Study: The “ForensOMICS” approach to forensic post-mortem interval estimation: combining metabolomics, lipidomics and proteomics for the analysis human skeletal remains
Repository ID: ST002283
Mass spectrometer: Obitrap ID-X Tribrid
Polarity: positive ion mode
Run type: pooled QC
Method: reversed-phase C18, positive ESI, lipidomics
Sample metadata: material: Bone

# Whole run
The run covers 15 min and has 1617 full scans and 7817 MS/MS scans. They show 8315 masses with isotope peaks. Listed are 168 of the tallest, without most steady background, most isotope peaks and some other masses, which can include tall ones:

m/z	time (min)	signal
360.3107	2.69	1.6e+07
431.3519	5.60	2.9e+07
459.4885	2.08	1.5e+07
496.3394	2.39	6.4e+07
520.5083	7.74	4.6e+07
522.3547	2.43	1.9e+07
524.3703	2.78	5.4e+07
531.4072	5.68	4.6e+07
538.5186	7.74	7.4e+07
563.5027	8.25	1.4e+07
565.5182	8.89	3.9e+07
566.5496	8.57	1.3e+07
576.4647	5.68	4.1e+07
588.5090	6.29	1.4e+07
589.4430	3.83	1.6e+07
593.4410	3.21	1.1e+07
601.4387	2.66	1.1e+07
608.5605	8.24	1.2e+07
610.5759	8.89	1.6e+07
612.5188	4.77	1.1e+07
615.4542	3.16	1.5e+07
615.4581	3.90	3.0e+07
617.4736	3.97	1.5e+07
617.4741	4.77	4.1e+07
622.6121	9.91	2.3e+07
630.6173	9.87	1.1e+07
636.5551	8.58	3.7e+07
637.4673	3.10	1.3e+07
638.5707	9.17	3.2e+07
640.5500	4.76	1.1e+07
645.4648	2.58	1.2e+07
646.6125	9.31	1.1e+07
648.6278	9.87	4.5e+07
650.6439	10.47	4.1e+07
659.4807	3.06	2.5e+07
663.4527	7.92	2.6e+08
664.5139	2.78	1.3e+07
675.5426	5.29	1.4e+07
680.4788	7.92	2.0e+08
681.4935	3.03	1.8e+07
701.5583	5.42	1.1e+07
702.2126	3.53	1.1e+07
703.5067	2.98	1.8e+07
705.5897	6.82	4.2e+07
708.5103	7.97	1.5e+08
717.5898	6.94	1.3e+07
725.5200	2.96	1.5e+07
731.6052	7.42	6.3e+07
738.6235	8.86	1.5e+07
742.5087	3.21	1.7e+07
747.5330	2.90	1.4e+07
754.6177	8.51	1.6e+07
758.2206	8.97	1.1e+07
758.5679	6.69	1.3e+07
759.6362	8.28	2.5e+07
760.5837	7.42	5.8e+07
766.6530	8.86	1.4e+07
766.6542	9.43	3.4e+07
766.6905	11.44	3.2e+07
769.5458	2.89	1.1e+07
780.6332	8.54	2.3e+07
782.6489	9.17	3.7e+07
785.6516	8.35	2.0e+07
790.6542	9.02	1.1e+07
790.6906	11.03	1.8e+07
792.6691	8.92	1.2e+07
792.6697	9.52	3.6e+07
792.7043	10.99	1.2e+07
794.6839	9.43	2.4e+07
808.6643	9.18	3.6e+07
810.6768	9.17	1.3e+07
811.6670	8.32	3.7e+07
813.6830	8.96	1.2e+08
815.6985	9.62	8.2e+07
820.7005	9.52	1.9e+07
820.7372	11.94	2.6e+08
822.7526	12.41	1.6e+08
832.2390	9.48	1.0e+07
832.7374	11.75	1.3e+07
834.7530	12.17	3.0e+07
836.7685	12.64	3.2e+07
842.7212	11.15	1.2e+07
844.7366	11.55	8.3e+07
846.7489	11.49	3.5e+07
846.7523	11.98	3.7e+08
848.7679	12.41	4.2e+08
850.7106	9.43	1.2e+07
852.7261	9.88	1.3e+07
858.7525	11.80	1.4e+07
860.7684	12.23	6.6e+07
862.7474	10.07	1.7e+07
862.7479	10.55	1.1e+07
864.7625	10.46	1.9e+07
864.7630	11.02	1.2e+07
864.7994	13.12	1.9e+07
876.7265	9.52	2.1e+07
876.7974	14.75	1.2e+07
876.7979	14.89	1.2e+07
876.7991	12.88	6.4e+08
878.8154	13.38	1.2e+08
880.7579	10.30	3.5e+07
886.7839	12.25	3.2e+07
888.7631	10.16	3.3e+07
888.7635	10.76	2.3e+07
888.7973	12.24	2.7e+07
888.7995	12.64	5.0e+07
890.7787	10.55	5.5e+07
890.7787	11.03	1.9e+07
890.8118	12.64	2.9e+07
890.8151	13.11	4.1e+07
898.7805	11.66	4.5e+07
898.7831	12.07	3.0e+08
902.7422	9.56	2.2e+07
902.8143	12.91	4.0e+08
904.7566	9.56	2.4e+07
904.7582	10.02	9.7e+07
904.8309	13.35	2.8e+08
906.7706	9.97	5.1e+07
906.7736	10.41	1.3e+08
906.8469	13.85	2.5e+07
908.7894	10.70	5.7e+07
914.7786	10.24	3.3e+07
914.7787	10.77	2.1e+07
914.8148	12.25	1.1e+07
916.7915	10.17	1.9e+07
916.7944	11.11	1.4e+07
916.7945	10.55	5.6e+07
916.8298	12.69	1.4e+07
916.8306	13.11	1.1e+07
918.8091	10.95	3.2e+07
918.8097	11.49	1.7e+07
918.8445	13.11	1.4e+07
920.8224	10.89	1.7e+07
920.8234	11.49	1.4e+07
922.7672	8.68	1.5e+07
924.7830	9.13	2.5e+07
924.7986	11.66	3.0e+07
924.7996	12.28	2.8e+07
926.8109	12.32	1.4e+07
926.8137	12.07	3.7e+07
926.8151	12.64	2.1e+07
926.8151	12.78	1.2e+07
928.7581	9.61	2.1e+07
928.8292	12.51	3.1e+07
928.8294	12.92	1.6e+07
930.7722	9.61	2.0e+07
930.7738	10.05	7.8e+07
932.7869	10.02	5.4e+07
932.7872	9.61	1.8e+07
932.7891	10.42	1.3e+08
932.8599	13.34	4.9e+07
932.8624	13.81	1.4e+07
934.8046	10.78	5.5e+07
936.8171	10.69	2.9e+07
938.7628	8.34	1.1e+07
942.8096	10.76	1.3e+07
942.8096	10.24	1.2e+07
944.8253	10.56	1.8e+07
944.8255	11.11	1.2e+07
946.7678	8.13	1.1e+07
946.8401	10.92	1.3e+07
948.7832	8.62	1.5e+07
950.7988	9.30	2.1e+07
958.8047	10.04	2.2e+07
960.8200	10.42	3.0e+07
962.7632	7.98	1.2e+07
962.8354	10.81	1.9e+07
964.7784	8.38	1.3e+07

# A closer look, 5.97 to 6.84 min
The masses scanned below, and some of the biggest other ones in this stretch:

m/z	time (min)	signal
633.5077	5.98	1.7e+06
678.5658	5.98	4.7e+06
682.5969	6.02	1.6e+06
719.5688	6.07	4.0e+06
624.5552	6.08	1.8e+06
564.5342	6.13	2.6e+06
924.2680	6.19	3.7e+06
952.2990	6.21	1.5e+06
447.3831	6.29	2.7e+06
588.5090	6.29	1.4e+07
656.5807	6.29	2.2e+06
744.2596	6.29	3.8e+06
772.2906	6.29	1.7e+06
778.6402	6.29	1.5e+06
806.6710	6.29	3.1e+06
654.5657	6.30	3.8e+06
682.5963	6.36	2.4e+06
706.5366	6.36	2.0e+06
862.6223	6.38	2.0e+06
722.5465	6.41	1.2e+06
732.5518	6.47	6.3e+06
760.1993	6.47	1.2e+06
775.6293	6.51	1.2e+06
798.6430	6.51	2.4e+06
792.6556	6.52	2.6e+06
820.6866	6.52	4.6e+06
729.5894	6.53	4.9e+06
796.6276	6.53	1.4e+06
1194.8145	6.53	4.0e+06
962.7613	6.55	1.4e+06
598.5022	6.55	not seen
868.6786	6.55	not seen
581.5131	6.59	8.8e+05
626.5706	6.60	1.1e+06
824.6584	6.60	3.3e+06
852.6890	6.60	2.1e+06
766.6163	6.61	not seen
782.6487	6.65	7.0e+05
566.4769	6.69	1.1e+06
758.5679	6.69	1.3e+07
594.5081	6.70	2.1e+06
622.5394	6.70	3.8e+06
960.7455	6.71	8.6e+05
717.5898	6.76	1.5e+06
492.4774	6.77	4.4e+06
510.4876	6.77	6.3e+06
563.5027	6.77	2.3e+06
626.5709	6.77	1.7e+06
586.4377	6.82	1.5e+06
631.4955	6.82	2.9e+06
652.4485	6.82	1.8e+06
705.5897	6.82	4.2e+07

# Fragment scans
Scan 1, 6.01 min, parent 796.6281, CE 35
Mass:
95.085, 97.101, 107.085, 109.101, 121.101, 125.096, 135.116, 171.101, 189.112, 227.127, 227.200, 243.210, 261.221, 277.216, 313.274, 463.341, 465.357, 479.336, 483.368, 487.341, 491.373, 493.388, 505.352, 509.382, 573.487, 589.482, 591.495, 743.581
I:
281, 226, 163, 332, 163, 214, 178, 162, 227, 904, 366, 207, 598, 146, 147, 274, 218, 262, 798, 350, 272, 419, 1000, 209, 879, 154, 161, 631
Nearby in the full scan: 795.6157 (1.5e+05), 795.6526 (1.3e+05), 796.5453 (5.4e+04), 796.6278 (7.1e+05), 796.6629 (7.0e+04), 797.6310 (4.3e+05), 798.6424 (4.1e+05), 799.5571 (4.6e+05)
Tentative composition C46H86NO9+.
Peak formulas, by exact mass: 95.085 = C7H11+ | 97.101 = C7H13+ | 107.085 = C8H11+ | 109.101 = C8H13+ | 121.101 = C9H13+ | 125.096 = C8H13O+ | 135.116 = C10H15+ | 171.101 = C9H15O3+ | 189.112 = C9H17O4+ | 227.127 = C12H19O4+ | 227.200 = C14H27O2+ | 243.210 = C18H27+ | 261.221 = C18H29O+ | 277.216 = C18H29O2+ | 313.274 = C19H37O3+ | 463.341 = C28H47O5+ | 465.357 = C28H49O5+ | 479.336 = C28H47O6+ | 483.368 = C28H51O6+ | 491.373 = C30H51O5+ | 493.388 = C30H53O5+ | 509.382 = C30H53O6+ | 573.487 = C37H65O4+ | 589.482 = C37H65O5+ | 591.495 = C37H67O5+ | 743.581 = C46H79O7+ (2 H2O + NH3 lost)

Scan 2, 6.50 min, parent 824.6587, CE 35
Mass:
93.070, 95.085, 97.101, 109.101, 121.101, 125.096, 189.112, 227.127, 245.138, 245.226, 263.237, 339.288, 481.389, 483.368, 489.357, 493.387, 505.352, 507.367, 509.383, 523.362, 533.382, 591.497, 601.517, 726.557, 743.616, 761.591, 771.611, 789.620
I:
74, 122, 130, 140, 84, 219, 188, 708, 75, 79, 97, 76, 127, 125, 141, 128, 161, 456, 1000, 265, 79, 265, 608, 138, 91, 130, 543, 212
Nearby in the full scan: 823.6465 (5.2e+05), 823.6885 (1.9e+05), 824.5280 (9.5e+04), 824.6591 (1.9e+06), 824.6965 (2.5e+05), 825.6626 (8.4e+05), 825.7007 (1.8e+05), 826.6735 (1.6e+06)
Tentative composition C48H90NO9+.
Peak formulas, by exact mass: 93.070 = C7H9+ | 95.085 = C7H11+ | 97.101 = C7H13+ | 109.101 = C8H13+ | 121.101 = C9H13+ | 125.096 = C8H13O+ | 189.112 = C9H17O4+ | 227.127 = C12H19O4+ | 245.138 = C12H21O5+ | 245.226 = C18H29+ | 263.237 = C18H31O+ | 339.288 = C21H39O3+ | 481.389 = C29H53O5+ | 483.368 = C28H51O6+ | 493.387 = C30H53O5+ | 507.367 = C30H51O6+ | 509.383 = C30H53O6+ | 523.362 = C30H51O7+ | 591.497 = C37H67O5+ | 601.517 = C39H69O4+ | 743.616 = C47H83O6+ | 761.591 = C46H81O8+ | 771.611 = C48H83O7+ (2 H2O + NH3 lost) | 789.620 = C48H85O8+ (H2O + NH3 lost)

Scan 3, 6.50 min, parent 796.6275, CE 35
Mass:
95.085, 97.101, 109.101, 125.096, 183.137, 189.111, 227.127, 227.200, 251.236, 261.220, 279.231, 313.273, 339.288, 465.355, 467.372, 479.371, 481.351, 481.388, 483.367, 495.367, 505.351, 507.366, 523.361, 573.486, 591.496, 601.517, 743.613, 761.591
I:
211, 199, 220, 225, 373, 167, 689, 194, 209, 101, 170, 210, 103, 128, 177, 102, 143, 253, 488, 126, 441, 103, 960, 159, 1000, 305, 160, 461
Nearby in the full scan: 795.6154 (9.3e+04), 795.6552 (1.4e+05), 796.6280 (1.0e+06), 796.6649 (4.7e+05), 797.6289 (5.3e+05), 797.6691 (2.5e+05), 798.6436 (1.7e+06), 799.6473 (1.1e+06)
Tentative composition C46H86NO9+.
Peak formulas, by exact mass: 95.085 = C7H11+ | 97.101 = C7H13+ | 109.101 = C8H13+ | 125.096 = C8H13O+ | 183.137 = C11H19O2+ | 189.111 = C9H17O4+ | 227.127 = C12H19O4+ | 227.200 = C14H27O2+ | 251.236 = C17H31O+ | 261.220 = C18H29O+ | 279.231 = C18H31O2+ | 313.273 = C19H37O3+ | 339.288 = C21H39O3+ | 465.355 = C28H49O5+ | 467.372 = C28H51O5+ | 479.371 = C29H51O5+ | 481.351 = C28H49O6+ | 481.388 = C29H53O5+ | 483.367 = C28H51O6+ | 495.367 = C29H51O6+ | 507.366 = C30H51O6+ | 523.361 = C30H51O7+ | 573.486 = C37H65O4+ | 591.496 = C37H67O5+ | 601.517 = C39H69O4+ | 761.591 = C46H81O8+ (H2O + NH3 lost)

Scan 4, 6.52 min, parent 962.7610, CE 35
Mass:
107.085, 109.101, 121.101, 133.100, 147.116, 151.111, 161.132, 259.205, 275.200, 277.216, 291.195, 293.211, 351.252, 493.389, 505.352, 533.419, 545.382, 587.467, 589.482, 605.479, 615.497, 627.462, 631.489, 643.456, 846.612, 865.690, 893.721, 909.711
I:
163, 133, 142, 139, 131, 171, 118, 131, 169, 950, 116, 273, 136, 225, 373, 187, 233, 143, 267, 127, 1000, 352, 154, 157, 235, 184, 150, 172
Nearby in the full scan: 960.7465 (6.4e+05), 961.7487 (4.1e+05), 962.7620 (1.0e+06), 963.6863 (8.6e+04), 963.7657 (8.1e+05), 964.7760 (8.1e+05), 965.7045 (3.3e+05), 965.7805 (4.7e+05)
Tentative composition C57H104NO10+.
Peak formulas, by exact mass: 107.085 = C8H11+ | 109.101 = C8H13+ | 121.101 = C9H13+ | 133.100 = C10H13+ | 147.116 = C11H15+ | 151.111 = C10H15O+ | 161.132 = C12H17+ | 259.205 = C18H27O+ | 275.200 = C18H27O2+ | 277.216 = C18H29O2+ | 291.195 = C18H27O3+ | 293.211 = C18H29O3+ | 351.252 = C21H35O4+ | 505.352 = C30H49O6+ | 533.419 = C33H57O5+ | 545.382 = C33H53O6+ | 587.467 = C37H63O5+ | 589.482 = C37H65O5+ | 615.497 = C39H67O5+ | 631.489 = C39H67O6+ | 865.690 = C55H93O7+

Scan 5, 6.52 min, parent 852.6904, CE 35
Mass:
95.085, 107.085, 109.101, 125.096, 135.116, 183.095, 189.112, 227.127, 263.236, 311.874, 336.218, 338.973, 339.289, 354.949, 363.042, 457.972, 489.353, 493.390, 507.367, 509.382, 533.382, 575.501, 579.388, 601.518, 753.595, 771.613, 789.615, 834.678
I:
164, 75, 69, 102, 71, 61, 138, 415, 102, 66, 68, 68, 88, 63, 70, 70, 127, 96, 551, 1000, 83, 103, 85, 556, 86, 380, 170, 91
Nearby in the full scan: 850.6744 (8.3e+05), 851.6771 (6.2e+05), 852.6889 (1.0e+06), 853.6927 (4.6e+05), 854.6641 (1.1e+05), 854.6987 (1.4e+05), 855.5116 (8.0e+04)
Tentative composition C50H94NO9+.
Peak formulas, by exact mass: 95.085 = C7H11+ | 107.085 = C8H11+ | 109.101 = C8H13+ | 125.096 = C8H13O+ | 135.116 = C10H15+ | 189.112 = C9H17O4+ | 227.127 = C12H19O4+ | 263.236 = C18H31O+ | 339.289 = C21H39O3+ | 507.367 = C30H51O6+ | 509.382 = C30H53O6+ | 575.501 = C37H67O4+ | 601.518 = C39H69O4+ | 771.613 = C48H83O7+ | 834.678 = C50H92NO8+ (H2O lost)

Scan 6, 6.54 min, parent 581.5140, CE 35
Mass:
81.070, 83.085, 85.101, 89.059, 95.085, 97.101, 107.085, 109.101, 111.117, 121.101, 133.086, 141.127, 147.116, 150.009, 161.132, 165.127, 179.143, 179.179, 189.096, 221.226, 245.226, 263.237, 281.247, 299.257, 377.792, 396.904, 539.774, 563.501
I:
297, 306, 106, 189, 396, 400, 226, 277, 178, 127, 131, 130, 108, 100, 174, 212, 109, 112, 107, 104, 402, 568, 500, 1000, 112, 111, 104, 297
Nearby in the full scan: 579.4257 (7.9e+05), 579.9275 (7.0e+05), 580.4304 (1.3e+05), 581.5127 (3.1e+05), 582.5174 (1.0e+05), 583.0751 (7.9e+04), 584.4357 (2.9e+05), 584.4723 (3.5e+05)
Low-mass fragments fit 165.127 C11H17O+, 161.132 C12H17+, 147.116 C11H15+, 141.127 C9H17O+, 133.086 C6H13O3+, 121.101 C9H13+, 111.117 C8H15+, 109.101 C8H13+, 107.085 C8H11+, 97.101 C7H13+, 95.085 C7H11+, 89.059 C4H9O2+, 85.101 C6H13+, 83.085 C6H11+, 81.070 C6H9+. Possible markers: 89.059 (polyethylene glycol unit).

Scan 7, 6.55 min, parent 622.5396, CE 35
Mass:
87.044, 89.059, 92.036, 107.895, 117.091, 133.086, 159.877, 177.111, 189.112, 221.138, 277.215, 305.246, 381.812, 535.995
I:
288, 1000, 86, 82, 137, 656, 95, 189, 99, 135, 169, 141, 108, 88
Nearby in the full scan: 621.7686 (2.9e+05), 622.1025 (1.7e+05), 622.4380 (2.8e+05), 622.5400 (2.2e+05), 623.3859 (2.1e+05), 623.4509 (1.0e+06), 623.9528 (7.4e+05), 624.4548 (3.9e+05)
Low-mass fragments fit 133.086 C6H13O3+, 117.091 C6H13O2+, 89.059 C4H9O2+, 87.044 C4H7O2+. Possible markers: 133.086 (polyethylene glycol unit), 89.059 (polyethylene glycol unit). The spectrum may be mixed.

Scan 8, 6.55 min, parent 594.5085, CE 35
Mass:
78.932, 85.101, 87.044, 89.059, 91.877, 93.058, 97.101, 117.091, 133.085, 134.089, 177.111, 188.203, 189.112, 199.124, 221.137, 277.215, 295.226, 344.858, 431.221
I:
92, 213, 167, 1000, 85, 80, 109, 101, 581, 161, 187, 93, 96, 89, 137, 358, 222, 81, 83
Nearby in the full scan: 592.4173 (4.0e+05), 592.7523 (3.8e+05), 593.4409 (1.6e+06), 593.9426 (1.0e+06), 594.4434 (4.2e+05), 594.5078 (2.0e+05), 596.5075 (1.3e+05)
Likely formula C36H64O5 ([M+NH4]+, ion C36H68NO5+). The spectrum may be mixed.
Peak formulas, by exact mass: 85.101 = C6H13+ | 87.044 = C4H7O2+ | 97.101 = C7H13+ | 117.091 = C6H13O2+ | 189.112 = C9H17O4+ | 277.215 = C18H29O2+ | 295.226 = C18H31O3+
Chance of each structure for C36H64O5 [M+NH4]+: CCCCCCCCC=CCCCCCCCC(=O)OC(C=CC(=O)CCCCCCCCC(=O)O)CCCCC (in silico), p=8% | 13-[(Z)-octadec-9-enoyl]oxy-12-oxooctadec-9-enoic acid, CCCCCCCCC=CCCCCCCCC(=O)OC(CCCCC)C(=O)CC=CCCCCCCCC(=O)O, p=4% | not listed, p=88%

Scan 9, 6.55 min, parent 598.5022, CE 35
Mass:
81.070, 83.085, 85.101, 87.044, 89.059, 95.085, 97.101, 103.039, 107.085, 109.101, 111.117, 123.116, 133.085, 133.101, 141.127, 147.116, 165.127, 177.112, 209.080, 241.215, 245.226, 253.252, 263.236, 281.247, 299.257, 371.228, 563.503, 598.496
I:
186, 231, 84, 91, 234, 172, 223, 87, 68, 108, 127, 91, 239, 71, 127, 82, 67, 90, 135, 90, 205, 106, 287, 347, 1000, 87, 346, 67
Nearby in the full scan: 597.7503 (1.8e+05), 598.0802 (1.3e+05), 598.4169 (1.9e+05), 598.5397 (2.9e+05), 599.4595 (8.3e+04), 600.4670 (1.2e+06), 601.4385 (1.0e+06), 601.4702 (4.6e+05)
Low-mass fragments fit 165.127 C11H17O+, 147.116 C11H15+, 141.127 C9H17O+, 133.101 C10H13+, 133.085 C6H13O3+, 123.116 C9H15+, 111.117 C8H15+, 109.101 C8H13+, 107.085 C8H11+, 103.039 C4H7O3+, 97.101 C7H13+, 95.085 C7H11+, 89.059 C4H9O2+, 87.044 C4H7O2+, 85.101 C6H13+, 83.085 C6H11+, 81.070 C6H9+. Possible markers: 133.085 (polyethylene glycol unit), 89.059 (polyethylene glycol unit).

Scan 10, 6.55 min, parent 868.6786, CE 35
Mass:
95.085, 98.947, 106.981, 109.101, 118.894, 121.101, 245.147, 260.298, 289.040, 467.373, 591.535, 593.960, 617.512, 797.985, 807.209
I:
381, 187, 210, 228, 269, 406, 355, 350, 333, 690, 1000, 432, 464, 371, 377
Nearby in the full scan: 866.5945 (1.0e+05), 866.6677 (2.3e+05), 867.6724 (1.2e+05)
Low-mass fragments fit 121.101 C9H13+, 109.101 C8H13+, 95.085 C7H11+.

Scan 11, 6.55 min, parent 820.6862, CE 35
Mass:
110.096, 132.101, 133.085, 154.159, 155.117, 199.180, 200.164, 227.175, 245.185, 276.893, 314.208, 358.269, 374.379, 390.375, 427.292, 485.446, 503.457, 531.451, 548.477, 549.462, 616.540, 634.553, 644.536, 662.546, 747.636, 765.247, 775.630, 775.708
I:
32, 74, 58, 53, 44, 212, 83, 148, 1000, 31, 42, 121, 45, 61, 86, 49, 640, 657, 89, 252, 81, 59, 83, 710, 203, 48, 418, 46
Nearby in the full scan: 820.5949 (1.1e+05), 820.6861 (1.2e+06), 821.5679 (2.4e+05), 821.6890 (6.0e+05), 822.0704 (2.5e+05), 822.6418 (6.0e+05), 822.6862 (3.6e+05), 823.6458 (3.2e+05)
Low-mass fragments fit 154.159 C10H20N+, 133.085 C6H13O3+, 132.101 C6H14NO2+.

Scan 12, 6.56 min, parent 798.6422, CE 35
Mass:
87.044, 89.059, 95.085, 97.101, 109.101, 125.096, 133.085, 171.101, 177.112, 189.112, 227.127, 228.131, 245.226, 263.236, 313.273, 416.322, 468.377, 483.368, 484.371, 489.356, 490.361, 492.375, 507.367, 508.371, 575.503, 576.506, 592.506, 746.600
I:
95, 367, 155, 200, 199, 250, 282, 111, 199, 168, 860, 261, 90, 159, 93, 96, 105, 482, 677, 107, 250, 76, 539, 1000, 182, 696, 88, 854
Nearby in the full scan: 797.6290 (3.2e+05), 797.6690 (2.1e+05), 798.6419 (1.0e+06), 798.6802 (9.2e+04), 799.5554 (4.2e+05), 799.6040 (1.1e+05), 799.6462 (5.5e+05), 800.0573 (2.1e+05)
Low-mass fragments fit 171.101 C9H15O3+, 133.085 C6H13O3+, 125.096 C8H13O+, 109.101 C8H13+, 97.101 C7H13+, 95.085 C7H11+, 89.059 C4H9O2+, 87.044 C4H7O2+. Possible markers: 133.085 (polyethylene glycol unit), 89.059 (polyethylene glycol unit).

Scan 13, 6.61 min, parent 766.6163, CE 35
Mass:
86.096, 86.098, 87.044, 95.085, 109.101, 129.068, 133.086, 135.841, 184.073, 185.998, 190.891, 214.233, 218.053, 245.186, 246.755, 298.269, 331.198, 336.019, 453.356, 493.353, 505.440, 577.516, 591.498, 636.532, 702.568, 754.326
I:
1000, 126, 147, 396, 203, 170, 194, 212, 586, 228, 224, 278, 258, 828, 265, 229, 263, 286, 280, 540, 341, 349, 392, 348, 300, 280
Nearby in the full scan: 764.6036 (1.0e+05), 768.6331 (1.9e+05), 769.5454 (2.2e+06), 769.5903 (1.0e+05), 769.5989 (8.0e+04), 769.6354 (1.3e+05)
Low-mass fragments fit 133.086 C6H13O3+, 109.101 C8H13+, 95.085 C7H11+, 87.044 C4H7O2+, 86.096 C5H12N+. Possible markers: 133.086 (polyethylene glycol unit).

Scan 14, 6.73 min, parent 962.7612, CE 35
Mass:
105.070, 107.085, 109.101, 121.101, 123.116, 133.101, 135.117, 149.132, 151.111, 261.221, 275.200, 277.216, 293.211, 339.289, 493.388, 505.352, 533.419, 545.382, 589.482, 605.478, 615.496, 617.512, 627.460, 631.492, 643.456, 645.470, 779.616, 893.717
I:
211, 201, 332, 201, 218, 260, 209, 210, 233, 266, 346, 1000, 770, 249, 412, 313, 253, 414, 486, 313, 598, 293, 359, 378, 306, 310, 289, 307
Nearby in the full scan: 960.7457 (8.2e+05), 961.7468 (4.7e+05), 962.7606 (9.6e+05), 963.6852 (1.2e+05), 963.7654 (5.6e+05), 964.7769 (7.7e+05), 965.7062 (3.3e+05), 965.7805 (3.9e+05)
Tentative composition C57H104NO10+.
Peak formulas, by exact mass: 105.070 = C8H9+ | 107.085 = C8H11+ | 109.101 = C8H13+ | 121.101 = C9H13+ | 123.116 = C9H15+ | 133.101 = C10H13+ | 135.117 = C10H15+ | 149.132 = C11H17+ | 151.111 = C10H15O+ | 261.221 = C18H29O+ | 275.200 = C18H27O2+ | 277.216 = C18H29O2+ | 293.211 = C18H29O3+ | 339.289 = C21H39O3+ | 493.388 = C30H53O5+ | 505.352 = C30H49O6+ | 533.419 = C33H57O5+ | 545.382 = C33H53O6+ | 589.482 = C37H65O5+ | 605.478 = C37H65O6+ | 615.496 = C39H67O5+ | 617.512 = C39H69O5+ | 631.492 = C39H67O6+ | 645.470 = C39H65O7+

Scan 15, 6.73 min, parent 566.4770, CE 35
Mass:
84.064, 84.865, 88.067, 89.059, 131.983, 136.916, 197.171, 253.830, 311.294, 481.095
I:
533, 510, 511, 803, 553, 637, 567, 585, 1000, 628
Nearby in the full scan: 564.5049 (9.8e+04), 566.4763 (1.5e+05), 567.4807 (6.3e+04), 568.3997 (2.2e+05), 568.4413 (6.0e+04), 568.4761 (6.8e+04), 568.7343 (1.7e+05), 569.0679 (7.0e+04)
Tentative composition C34H64NO5+. This scan alone may not settle the call. Much of the strong signal is not assigned to this ion.

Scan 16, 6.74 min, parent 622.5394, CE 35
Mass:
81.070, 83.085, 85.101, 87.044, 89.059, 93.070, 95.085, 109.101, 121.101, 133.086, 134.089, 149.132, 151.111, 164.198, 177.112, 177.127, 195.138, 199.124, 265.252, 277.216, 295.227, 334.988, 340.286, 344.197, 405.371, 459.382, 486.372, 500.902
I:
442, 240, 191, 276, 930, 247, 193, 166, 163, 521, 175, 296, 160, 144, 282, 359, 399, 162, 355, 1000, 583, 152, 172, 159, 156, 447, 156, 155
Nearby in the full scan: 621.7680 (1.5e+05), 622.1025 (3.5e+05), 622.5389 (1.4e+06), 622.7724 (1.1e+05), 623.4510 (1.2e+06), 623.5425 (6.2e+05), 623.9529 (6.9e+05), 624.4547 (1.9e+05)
Tentative composition C38H72NO5+.
Peak formulas, by exact mass: 81.070 = C6H9+ | 83.085 = C6H11+ | 85.101 = C6H13+ | 87.044 = C4H7O2+ | 93.070 = C7H9+ | 95.085 = C7H11+ | 109.101 = C8H13+ | 121.101 = C9H13+ | 149.132 = C11H17+ | 151.111 = C10H15O+ | 177.127 = C12H17O+ | 195.138 = C12H19O2+ | 265.252 = C18H33O+ | 277.216 = C18H29O2+ | 295.227 = C18H31O3+ | 405.371 = C27H49O2+

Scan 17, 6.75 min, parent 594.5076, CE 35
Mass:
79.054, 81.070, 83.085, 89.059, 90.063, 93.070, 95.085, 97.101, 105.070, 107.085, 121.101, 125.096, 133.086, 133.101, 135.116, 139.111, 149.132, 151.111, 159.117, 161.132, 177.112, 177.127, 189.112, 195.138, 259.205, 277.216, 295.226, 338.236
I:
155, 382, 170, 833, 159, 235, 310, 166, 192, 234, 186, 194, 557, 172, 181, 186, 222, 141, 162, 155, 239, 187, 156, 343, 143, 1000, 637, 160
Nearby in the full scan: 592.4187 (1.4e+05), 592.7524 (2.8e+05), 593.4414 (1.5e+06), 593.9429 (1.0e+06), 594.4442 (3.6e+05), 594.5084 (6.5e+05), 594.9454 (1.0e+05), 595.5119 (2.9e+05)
Likely formula C36H64O5 ([M+NH4]+, ion C36H68NO5+). The spectrum may be mixed.
Peak formulas, by exact mass: 79.054 = C6H7+ | 81.070 = C6H9+ | 83.085 = C6H11+ | 93.070 = C7H9+ | 95.085 = C7H11+ | 97.101 = C7H13+ | 105.070 = C8H9+ | 107.085 = C8H11+ | 121.101 = C9H13+ | 125.096 = C8H13O+ | 133.101 = C10H13+ | 135.116 = C10H15+ | 139.111 = C9H15O+ | 149.132 = C11H17+ | 151.111 = C10H15O+ | 159.117 = C12H15+ | 161.132 = C12H17+ | 177.127 = C12H17O+ | 189.112 = C9H17O4+ | 195.138 = C12H19O2+ | 259.205 = C18H27O+ | 277.216 = C18H29O2+ | 295.226 = C18H31O3+

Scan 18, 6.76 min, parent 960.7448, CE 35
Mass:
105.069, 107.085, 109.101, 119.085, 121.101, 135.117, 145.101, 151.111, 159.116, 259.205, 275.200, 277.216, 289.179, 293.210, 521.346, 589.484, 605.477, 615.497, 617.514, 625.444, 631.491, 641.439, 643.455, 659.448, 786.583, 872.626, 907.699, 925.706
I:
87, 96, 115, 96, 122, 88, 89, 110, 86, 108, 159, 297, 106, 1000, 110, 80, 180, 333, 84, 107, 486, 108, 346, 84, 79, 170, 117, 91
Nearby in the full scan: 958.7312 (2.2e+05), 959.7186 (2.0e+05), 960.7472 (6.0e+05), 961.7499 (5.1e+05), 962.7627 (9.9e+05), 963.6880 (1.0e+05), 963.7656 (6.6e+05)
Low-mass fragments fit 159.116 C12H15+, 151.111 C10H15O+, 145.101 C11H13+, 135.117 C10H15+, 121.101 C9H13+, 119.085 C9H11+, 109.101 C8H13+, 107.085 C8H11+, 105.069 C8H9+.

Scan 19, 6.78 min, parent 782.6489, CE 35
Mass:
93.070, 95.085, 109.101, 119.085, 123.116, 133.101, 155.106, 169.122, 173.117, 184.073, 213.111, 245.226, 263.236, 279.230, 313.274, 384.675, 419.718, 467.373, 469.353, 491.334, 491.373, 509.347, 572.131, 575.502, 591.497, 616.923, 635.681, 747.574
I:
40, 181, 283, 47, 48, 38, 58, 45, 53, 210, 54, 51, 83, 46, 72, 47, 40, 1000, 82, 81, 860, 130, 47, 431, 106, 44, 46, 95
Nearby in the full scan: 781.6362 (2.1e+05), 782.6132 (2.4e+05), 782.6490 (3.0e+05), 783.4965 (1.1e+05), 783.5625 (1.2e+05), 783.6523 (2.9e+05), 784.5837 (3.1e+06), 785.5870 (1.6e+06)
Tentative composition C46H88NO8+.
Peak formulas, by exact mass: 95.085 = C7H11+ | 109.101 = C8H13+ | 119.085 = C9H11+ | 123.116 = C9H15+ | 155.106 = C9H15O2+ | 169.122 = C10H17O2+ | 173.117 = C9H17O3+ | 213.111 = C11H17O4+ | 245.226 = C18H29+ | 263.236 = C18H31O+ | 279.230 = C18H31O2+ | 467.373 = C28H51O5+ | 575.502 = C37H67O4+ | 591.497 = C37H67O5+

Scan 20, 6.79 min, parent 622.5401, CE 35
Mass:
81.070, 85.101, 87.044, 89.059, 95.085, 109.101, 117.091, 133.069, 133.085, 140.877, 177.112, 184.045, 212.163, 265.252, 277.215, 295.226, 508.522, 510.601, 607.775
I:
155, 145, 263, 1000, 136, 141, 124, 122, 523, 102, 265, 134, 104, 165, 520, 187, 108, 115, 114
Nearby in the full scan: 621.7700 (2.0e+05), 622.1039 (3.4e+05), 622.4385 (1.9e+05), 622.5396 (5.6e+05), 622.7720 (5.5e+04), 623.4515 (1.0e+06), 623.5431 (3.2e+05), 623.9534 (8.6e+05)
Low-mass fragments fit 133.085 C6H13O3+, 117.091 C6H13O2+, 109.101 C8H13+, 95.085 C7H11+, 89.059 C4H9O2+, 87.044 C4H7O2+, 85.101 C6H13+, 81.070 C6H9+. Possible markers: 133.085 (polyethylene glycol unit), 89.059 (polyethylene glycol unit). The spectrum may be mixed.

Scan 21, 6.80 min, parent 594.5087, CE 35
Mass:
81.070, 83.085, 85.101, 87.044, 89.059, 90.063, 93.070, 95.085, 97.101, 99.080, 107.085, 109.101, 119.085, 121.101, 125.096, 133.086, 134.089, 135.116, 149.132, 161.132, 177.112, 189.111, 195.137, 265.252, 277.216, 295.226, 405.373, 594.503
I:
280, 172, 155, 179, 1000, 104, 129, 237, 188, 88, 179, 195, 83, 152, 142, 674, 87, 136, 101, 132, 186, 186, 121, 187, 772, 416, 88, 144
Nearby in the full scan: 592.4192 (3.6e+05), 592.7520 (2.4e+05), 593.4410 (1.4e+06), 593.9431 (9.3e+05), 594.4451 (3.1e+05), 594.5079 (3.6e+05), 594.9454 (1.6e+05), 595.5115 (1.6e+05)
Likely formula C36H64O5 ([M+NH4]+, ion C36H68NO5+). The spectrum may be mixed.
Peak formulas, by exact mass: 81.070 = C6H9+ | 83.085 = C6H11+ | 85.101 = C6H13+ | 87.044 = C4H7O2+ | 93.070 = C7H9+ | 95.085 = C7H11+ | 97.101 = C7H13+ | 99.080 = C6H11O+ | 107.085 = C8H11+ | 109.101 = C8H13+ | 119.085 = C9H11+ | 121.101 = C9H13+ | 125.096 = C8H13O+ | 135.116 = C10H15+ | 149.132 = C11H17+ | 161.132 = C12H17+ | 189.111 = C9H17O4+ | 195.137 = C12H19O2+ | 265.252 = C18H33O+ | 277.216 = C18H29O2+ | 295.226 = C18H31O3+ | 594.503 = C36H68NO5+ (precursor)

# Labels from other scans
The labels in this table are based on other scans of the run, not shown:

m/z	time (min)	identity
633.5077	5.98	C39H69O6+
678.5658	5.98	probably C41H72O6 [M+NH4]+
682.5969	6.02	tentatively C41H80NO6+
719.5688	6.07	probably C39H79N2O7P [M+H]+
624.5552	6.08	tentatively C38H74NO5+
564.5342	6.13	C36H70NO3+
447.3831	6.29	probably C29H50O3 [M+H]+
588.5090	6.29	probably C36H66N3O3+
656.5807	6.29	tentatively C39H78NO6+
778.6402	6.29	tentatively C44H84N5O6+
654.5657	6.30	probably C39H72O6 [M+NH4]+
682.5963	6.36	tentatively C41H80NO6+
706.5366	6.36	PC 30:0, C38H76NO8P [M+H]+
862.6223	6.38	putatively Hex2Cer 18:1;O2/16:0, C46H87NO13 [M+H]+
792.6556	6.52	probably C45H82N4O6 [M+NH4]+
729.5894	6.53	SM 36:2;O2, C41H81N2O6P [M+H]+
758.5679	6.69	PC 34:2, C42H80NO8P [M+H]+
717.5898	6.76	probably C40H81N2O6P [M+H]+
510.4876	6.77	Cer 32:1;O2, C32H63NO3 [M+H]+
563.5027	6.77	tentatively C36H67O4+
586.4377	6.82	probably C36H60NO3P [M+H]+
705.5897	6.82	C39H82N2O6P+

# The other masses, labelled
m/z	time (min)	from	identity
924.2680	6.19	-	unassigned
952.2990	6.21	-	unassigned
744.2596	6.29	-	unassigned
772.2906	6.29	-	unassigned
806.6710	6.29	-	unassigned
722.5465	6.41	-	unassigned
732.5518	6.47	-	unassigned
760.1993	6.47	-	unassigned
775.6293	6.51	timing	probably [M+H]+ of the molecule that gives 792.6556 (C45H82N4O6)
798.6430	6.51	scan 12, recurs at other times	unassigned (perhaps background, or a peak's tail)
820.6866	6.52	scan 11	unassigned
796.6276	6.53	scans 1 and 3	tentatively C46H86NO9+
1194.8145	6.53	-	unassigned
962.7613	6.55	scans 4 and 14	tentatively C57H104NO10+
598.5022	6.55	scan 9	unassigned
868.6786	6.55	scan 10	unassigned
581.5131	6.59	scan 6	unassigned
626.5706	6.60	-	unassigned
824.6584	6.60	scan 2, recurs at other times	tentatively C48H90NO9+ (perhaps background, or a peak's tail)
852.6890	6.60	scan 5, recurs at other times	tentatively C50H94NO9+ (perhaps background, or a peak's tail)
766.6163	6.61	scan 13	unassigned
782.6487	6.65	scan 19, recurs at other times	tentatively C46H88NO8+ (perhaps background, or a peak's tail)
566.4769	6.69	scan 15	tentatively C34H64NO5+ (the spectrum may be mixed)
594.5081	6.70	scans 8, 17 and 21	probably C36H64O5 [M+NH4]+ (the spectrum may be mixed)
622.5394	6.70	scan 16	tentatively C38H72NO5+
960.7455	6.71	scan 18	unassigned
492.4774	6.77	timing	probably [M+H-H2O]+ of the molecule that gives 510.4876 (Cer 32:1;O2)
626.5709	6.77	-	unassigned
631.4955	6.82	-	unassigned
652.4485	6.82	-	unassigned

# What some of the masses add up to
- At 6.52 min, 2 masses probably come from one molecule, C45H82N4O6: 792.6556 [M+NH4]+ and 775.6293 [M+H]+.
- At 6.77 min, 2 masses probably come from one molecule, Cer 32:1;O2 (C32H63NO3): 510.4876 [M+H]+ and 492.4774 [M+H-H2O]+.